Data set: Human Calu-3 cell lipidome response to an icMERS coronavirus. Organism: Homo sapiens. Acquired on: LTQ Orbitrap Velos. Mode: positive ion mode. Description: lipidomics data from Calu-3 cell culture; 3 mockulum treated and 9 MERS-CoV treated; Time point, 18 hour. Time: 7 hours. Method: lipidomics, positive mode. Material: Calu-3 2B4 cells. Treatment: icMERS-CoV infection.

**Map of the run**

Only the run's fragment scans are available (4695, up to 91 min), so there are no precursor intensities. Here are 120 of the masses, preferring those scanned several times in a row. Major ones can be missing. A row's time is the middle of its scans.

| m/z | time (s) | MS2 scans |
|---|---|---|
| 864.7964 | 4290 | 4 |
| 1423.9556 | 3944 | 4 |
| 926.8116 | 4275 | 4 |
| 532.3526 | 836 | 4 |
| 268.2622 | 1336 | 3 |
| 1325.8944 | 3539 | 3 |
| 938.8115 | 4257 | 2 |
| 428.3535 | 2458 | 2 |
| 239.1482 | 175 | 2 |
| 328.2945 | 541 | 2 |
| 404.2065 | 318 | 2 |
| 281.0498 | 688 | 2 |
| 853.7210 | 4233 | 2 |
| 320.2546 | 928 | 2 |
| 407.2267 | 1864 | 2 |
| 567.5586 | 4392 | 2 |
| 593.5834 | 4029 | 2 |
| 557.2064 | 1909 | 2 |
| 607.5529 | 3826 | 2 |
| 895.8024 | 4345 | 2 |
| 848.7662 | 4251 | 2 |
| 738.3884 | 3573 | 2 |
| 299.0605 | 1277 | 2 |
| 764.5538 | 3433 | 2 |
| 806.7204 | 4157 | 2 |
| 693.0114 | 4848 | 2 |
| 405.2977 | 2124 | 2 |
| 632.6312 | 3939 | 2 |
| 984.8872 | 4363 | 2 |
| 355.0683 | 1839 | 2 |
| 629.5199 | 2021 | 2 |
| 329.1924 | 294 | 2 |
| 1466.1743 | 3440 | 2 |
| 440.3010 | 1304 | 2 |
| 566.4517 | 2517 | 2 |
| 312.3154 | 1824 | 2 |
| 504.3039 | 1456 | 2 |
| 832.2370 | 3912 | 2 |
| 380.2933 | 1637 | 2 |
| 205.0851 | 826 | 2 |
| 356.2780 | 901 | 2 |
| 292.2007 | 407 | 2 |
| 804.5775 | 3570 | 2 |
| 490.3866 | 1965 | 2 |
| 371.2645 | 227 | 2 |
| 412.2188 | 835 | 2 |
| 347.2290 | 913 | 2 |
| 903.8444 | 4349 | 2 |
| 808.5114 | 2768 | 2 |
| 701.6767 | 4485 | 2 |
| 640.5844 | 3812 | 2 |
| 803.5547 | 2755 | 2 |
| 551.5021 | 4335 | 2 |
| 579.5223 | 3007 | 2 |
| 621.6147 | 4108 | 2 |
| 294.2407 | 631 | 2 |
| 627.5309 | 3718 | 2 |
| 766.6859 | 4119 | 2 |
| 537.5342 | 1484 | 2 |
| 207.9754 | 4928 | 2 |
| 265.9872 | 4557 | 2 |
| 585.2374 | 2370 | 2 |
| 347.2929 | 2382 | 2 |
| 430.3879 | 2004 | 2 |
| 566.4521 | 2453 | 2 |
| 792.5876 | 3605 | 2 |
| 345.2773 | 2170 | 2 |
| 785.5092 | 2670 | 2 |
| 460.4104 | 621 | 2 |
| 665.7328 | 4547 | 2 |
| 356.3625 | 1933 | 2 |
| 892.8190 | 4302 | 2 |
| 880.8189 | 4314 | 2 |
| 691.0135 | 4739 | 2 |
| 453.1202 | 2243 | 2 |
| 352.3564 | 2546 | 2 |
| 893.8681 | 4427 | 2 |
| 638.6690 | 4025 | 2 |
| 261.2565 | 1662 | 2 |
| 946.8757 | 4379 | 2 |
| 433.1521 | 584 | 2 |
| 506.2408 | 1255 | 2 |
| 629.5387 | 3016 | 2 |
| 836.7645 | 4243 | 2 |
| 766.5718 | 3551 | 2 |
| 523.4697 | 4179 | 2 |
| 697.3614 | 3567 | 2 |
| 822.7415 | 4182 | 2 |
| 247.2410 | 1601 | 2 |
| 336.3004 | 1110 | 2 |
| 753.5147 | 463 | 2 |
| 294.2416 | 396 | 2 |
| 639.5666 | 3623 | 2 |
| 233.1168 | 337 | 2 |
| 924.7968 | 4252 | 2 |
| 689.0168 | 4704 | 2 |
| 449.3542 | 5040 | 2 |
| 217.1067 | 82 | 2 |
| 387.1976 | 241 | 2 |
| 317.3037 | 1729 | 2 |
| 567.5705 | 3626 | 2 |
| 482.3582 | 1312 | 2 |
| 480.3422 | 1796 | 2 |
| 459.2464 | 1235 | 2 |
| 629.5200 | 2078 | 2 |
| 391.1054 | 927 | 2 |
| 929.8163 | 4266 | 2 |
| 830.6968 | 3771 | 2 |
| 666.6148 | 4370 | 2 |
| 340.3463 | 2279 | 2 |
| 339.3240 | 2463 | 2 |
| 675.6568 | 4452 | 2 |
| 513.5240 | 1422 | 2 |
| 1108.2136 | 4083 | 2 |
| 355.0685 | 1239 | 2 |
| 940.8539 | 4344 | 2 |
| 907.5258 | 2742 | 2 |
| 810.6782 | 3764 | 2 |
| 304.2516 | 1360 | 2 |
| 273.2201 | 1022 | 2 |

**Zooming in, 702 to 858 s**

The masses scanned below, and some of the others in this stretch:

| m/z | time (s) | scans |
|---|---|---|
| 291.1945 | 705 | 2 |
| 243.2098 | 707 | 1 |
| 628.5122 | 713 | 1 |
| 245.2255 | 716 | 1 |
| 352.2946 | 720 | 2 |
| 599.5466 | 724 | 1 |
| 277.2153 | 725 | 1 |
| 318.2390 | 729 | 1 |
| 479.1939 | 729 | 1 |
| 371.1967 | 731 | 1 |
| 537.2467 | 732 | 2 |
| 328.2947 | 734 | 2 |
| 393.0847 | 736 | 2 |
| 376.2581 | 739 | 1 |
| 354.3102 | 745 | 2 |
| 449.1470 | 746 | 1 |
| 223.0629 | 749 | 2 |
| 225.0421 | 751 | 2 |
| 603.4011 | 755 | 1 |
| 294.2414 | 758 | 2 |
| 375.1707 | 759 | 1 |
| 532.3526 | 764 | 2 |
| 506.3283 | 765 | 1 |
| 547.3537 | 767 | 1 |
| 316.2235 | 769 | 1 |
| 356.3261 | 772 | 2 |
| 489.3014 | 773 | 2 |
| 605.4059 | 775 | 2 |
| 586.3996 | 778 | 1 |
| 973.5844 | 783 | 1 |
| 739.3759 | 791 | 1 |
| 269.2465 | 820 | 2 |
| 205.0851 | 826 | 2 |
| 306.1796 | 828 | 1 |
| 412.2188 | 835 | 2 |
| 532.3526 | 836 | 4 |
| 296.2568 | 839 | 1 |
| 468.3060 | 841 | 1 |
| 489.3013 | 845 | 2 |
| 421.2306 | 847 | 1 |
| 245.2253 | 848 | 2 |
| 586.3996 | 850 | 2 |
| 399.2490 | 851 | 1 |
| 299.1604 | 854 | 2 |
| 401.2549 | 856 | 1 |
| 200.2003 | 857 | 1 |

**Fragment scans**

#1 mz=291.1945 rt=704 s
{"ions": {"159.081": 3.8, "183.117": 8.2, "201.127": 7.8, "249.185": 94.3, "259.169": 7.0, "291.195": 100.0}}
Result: Ion formula C18H27O3+; adduct and structure open.
Peak assignments:
  291.195: precursor
  259.169: C17H23O2+ (CH4O lost)
  249.185: C16H25O2+ (C2H2O lost)
  201.127: C14H17O+ (C4H10O2 lost)
  159.081: C11H11O+

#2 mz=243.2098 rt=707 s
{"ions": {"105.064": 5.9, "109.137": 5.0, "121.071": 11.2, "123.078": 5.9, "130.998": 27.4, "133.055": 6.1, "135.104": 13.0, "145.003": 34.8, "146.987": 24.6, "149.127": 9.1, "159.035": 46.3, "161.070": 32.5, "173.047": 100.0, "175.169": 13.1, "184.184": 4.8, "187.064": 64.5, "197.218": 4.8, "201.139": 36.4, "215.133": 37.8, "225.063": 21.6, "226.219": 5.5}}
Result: Ion formula C18H27+; adduct and structure open. A better scan would help confirm this. Much of the strong signal is not assigned to this ion.

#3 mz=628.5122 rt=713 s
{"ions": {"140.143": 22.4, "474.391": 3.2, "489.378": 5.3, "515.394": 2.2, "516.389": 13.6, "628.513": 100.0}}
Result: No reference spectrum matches. Formula candidates: C36H70NO7+, score 0.90. Under C36H70NO7+: fragments: 516.389 C28H54NO7+, 515.394 C29H55O7+, 489.378 C27H53O7+, 140.143 C9H18N+.

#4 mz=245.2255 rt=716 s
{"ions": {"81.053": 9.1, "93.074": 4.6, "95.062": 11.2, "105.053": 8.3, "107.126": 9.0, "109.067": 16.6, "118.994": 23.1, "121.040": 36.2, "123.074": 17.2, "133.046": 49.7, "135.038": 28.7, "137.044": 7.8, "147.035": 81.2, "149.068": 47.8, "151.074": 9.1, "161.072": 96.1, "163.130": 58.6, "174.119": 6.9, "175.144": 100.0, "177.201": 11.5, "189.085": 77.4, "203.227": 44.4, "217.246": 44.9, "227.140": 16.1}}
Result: Ion formula C18H29+; adduct and structure open. A better scan would help confirm this. Much of the strong signal is not assigned to this ion.

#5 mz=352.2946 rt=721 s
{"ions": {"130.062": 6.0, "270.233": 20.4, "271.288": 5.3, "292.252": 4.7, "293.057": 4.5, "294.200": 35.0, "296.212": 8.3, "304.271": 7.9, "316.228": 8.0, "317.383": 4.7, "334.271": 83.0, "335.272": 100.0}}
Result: Best ion formula, uncertain: C20H38N3O2+. A better scan would help confirm this.

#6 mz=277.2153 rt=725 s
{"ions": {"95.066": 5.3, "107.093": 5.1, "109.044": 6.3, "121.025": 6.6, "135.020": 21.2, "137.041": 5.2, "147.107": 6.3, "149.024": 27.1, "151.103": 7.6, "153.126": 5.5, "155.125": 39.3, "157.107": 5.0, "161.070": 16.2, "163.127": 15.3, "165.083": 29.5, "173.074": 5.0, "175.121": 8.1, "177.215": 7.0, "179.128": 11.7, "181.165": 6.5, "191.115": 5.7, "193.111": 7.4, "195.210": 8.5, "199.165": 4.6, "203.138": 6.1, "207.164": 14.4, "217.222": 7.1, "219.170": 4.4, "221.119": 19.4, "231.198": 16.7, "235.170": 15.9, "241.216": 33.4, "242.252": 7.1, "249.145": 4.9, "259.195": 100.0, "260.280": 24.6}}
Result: Ion formula C18H29O2+; adduct and structure open. A better scan would help confirm this. Much of the strong signal is not assigned to this ion.

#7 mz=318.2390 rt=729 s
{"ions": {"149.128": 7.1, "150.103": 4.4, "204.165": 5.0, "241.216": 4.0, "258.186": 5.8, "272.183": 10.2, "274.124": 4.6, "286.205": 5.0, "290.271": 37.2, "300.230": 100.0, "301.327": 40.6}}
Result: Ion formula C18H33NNaO2+; adduct and structure open. Another ion of the same compound would help confirm this.
Peak assignments:
  300.230: C18H31NNaO+ (H2O lost)
  241.216: C15H29O2+ (C3H4NNa lost)

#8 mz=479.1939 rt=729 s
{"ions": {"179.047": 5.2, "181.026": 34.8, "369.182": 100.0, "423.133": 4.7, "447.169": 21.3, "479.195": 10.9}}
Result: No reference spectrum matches. Formula candidates: C21H37O8P2+, score 0.19. Mass differences fit CH4O to 447.169.

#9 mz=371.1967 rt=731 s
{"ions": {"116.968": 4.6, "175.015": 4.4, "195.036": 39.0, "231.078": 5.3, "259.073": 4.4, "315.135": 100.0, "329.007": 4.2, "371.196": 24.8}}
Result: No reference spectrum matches. Formula candidates: C19H32O5P+, score 0.23. Mass differences fit C4H8 to 315.135.

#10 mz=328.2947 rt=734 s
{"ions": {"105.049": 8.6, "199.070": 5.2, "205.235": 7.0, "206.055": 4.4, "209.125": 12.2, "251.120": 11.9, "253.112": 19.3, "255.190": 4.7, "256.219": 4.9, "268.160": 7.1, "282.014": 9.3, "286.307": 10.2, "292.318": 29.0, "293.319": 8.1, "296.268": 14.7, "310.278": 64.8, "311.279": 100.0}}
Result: Best ion formula, uncertain: C18H38N3O2+. A better scan would help confirm this. Much of the strong signal is not assigned to this ion.

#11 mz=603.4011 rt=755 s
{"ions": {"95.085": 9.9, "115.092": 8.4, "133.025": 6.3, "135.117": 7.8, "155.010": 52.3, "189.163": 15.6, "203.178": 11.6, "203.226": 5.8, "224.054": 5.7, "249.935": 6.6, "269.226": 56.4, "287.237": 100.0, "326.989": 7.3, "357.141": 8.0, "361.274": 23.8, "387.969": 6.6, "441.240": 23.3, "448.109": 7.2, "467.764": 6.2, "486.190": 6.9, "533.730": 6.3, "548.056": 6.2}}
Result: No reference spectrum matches. Formula: undetermined. Low-mass fragments fit 135.117 C10H15+, 95.085 C7H11+.

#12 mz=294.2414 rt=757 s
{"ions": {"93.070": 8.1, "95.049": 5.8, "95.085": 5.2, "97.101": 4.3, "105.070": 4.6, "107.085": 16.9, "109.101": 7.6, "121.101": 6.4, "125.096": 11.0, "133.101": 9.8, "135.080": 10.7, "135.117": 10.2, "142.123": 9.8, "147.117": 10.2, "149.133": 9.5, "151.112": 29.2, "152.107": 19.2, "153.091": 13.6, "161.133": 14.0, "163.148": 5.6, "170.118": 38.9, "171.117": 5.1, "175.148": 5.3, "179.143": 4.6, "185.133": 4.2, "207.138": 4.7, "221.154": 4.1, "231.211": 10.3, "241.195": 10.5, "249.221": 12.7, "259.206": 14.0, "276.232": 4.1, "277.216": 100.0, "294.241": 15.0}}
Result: Ion formula C18H32NO2+; adduct and structure open. Likely class: Fatty Acyls.
Peak assignments:
  294.241: precursor
  277.216: C18H29O2+ (NH3 lost)
  276.232: C18H30NO+ (H2O lost)
  259.206: C18H27O+ (H2O + NH3 lost)
  249.221: C17H29O+ (CH3NO lost)
  241.195: C18H25+ (2 H2O + NH3 lost)
  231.211: C17H27+ (CH5NO2 lost)
  221.154: C14H21O2+ (C4H11N lost)
  207.138: C13H19O2+ (C5H13N lost)
  179.143: C12H19O+
  175.148: C13H19+
  170.118: C9H16NO2+
  163.148: C12H19+
  161.133: C12H17+
  153.091: C9H13O2+
  152.107: C9H14NO+
  151.112: C10H15O+
  149.133: C11H17+
  147.117: C11H15+
  142.123: C8H16NO+
  135.117: C10H15+
  135.080: C9H11O+
  133.101: C10H13+
  125.096: C8H13O+
  121.101: C9H13+
  109.101: C8H13+
  107.085: C8H11+
  105.070: C8H9+
  97.101: C7H13+
  95.085: C7H11+
  95.049: C6H7O+
  93.070: C7H9+

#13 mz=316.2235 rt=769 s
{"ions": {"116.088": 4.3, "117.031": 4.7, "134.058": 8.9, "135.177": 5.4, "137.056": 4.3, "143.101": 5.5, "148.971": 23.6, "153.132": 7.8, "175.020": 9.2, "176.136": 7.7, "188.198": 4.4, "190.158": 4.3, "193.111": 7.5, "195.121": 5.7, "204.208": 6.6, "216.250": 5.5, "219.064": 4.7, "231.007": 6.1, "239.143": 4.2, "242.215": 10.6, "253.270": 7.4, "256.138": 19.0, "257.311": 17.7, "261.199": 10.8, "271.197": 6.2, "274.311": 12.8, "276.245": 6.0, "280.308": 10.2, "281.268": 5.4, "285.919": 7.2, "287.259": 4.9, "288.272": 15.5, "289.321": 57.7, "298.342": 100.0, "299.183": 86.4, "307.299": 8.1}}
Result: Ion formula C18H31NNaO2+; adduct and structure open. Another ion of the same compound would help confirm this. Much of the strong signal is not assigned to this ion.

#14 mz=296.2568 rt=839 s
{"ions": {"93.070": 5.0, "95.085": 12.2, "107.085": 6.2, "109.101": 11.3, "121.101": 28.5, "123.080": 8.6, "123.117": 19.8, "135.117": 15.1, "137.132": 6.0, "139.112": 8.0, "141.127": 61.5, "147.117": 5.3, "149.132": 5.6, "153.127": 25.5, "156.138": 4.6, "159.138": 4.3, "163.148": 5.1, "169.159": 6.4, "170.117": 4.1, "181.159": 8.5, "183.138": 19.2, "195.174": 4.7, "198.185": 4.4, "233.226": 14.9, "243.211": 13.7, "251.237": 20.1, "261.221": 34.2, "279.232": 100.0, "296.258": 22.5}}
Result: Ion formula C18H34NO2+; adduct and structure open.
Peak assignments:
  296.258: precursor
  279.232: C18H31O2+ (NH3 lost)
  261.221: C18H29O+ (H2O + NH3 lost)
  251.237: C17H31O+ (CH3NO lost)
  243.211: C18H27+ (2 H2O + NH3 lost)
  233.226: C17H29+ (CH5NO2 lost)
  198.185: C12H24NO+ (C6H10O lost)
  195.174: C13H23O+
  183.138: C11H19O2+
  181.159: C12H21O+
  170.117: C9H16NO2+
  169.159: C11H21O+
  163.148: C12H19+
  159.138: C9H19O2+
  156.138: C9H18NO+
  153.127: C10H17O+
  149.132: C11H17+
  147.117: C11H15+
  141.127: C9H17O+
  139.112: C9H15O+
  137.132: C10H17+
  135.117: C10H15+
  123.117: C9H15+
  123.080: C8H11O+
  121.101: C9H13+
  109.101: C8H13+
  107.085: C8H11+
  95.085: C7H11+
  93.070: C7H9+

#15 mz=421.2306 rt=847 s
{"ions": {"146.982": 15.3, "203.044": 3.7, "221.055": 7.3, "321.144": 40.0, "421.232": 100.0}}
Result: Ion C18H39NaO7P+, likely [M+Na]+ of C18H39O7P; structure open. Likely class: Organic phosphoric acids and derivatives.
Peak assignments:
  421.232: precursor
  321.144: C12H27NaO6P+
  221.055: C6H15NaO5P+
  203.044: C6H13NaO4P+
  146.982: C2H5NaO4P+
Ranked candidates for C18H39O7P [M+Na]+:
  Tri(butoxyethyl)phosphate, CCCCOCCOP(=O)(OCCOCCCC)OCCOCCCC 0.17
  other 0.83

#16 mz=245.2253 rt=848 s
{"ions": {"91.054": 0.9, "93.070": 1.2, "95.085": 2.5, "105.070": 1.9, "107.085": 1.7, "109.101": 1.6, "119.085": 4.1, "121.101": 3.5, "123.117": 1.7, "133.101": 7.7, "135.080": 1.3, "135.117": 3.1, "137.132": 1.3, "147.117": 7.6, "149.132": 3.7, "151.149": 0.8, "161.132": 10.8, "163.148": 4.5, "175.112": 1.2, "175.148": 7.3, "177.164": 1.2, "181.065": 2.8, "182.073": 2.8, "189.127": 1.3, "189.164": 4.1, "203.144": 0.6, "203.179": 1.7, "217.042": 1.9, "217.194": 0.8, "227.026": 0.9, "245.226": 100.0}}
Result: Ion formula C18H29+; adduct and structure open.
Peak assignments:
  245.226: precursor
  217.194: C16H25+ (C2H4 lost)
  203.179: C15H23+ (C3H6 lost)
  189.164: C14H21+ (C4H8 lost)
  177.164: C13H21+ (C5H8 lost)
  175.148: C13H19+ (C5H10 lost)
  163.148: C12H19+ (C6H10 lost)
  161.132: C12H17+ (C6H12 lost)
  151.149: C11H19+ (C7H10 lost)
  149.132: C11H17+ (C7H12 lost)
  147.117: C11H15+ (C7H14 lost)
  137.132: C10H17+
  135.117: C10H15+
  133.101: C10H13+
  123.117: C9H15+
  121.101: C9H13+
  119.085: C9H11+
  109.101: C8H13+
  107.085: C8H11+
  105.070: C8H9+
  95.085: C7H11+
  93.070: C7H9+
  91.054: C7H7+
Ranked candidates for C18H30O [M+H-H2O]+:
  octadeca-7,9,12,15-tetraen-6-ol, CCC=CCC=CCC=CC=CC(O)CCCCC 0.06
  octadeca-6,10,12,15-tetraen-9-ol, CCC=CCC=CC=CC(O)CC=CCCCCC 0.06
  octadeca-4,6,9,12-tetraen-3-ol, CCCCCC=CCC=CCC=CC=CC(O)CC 0.04
  other 0.84

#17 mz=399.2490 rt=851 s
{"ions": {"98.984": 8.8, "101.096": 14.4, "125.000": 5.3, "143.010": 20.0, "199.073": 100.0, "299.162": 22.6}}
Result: Elutes with scan 15, and the two masses fit one molecule, C18H39O7P, as [M+Na]+ there and [M+H]+ here. Putatively Tri(butoxyethyl)phosphate (C18H39O7P, [M+H]+): C(COCCCC)OP(=O)(OCCOCCCC)OCCOCCCC. Compound class: Organic phosphoric acids and derivatives.
Peak assignments:
  299.162: C12H28O6P+ (*OP(=O)(OCCOCCCC)OCCOCCCC)
  199.073: C6H16O5P+
  143.010: C2H8O5P+
  125.000: C2H6O4P+
  101.096: C6H13O+ (*CCOCCCC)
  98.984: H4O4P+

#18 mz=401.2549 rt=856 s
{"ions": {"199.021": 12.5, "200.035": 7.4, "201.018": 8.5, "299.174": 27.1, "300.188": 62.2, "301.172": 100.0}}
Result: Best ion formula, uncertain: C18H40O7P+. The selected precursor is its M+2 isotope peak.

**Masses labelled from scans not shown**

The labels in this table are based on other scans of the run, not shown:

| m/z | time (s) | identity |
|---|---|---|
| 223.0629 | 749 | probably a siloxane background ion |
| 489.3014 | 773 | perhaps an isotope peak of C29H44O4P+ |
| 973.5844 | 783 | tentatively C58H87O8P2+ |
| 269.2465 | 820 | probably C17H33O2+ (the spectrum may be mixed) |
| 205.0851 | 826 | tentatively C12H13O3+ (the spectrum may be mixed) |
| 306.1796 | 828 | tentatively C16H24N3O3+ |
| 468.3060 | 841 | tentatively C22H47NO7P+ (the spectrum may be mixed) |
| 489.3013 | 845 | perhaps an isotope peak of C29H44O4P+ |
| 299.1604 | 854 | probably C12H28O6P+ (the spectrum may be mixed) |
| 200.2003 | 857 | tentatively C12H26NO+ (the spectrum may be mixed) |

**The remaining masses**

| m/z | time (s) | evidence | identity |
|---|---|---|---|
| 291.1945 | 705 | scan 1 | C18H27O3+ |
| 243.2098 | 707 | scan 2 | probably C18H27+ (the spectrum may be mixed) |
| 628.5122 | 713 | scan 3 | unassigned |
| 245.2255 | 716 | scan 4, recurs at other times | probably C18H29+ (the spectrum may be mixed) (perhaps background, or a peak's tail) |
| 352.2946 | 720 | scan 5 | tentatively C20H38N3O2+ |
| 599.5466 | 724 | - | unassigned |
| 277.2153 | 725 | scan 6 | probably C18H29O2+ (the spectrum may be mixed) |
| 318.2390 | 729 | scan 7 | probably C18H33NNaO2+ |
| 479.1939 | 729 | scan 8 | unassigned |
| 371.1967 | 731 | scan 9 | unassigned |
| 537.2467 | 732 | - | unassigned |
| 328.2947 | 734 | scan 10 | tentatively C18H38N3O2+ (the spectrum may be mixed) |
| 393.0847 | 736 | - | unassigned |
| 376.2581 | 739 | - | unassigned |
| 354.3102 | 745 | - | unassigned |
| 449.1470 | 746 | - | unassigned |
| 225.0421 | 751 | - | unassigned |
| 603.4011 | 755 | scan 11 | unassigned |
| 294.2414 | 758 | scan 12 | C18H32NO2+ |
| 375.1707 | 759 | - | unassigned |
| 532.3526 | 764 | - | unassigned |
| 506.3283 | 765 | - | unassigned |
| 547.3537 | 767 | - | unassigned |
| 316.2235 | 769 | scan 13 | probably C18H31NNaO2+ (the spectrum may be mixed) |
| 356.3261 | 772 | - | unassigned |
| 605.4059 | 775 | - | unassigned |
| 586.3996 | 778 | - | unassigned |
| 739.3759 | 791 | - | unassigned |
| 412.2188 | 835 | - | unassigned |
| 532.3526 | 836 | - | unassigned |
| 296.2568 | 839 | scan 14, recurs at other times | C18H34NO2+ (perhaps background, or a peak's tail) |
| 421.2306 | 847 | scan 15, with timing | probably [M+Na]+ of the molecule that gives 399.2490 (putatively Tri(butoxyethyl)phosphate), usually a lab contaminant |
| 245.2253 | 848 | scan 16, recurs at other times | C18H29+ (perhaps background, or a peak's tail) |
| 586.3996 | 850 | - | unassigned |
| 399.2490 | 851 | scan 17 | putatively Tri(butoxyethyl)phosphate, C18H39O7P [M+H]+, usually a lab contaminant |
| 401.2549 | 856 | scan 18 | perhaps an isotope peak of C18H40O7P+ |

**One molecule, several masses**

- At 851 s, 2 masses probably come from one molecule, putatively Tri(butoxyethyl)phosphate (C18H39O7P), usually a lab contaminant: 399.2490 [M+H]+ and 421.2306 [M+Na]+.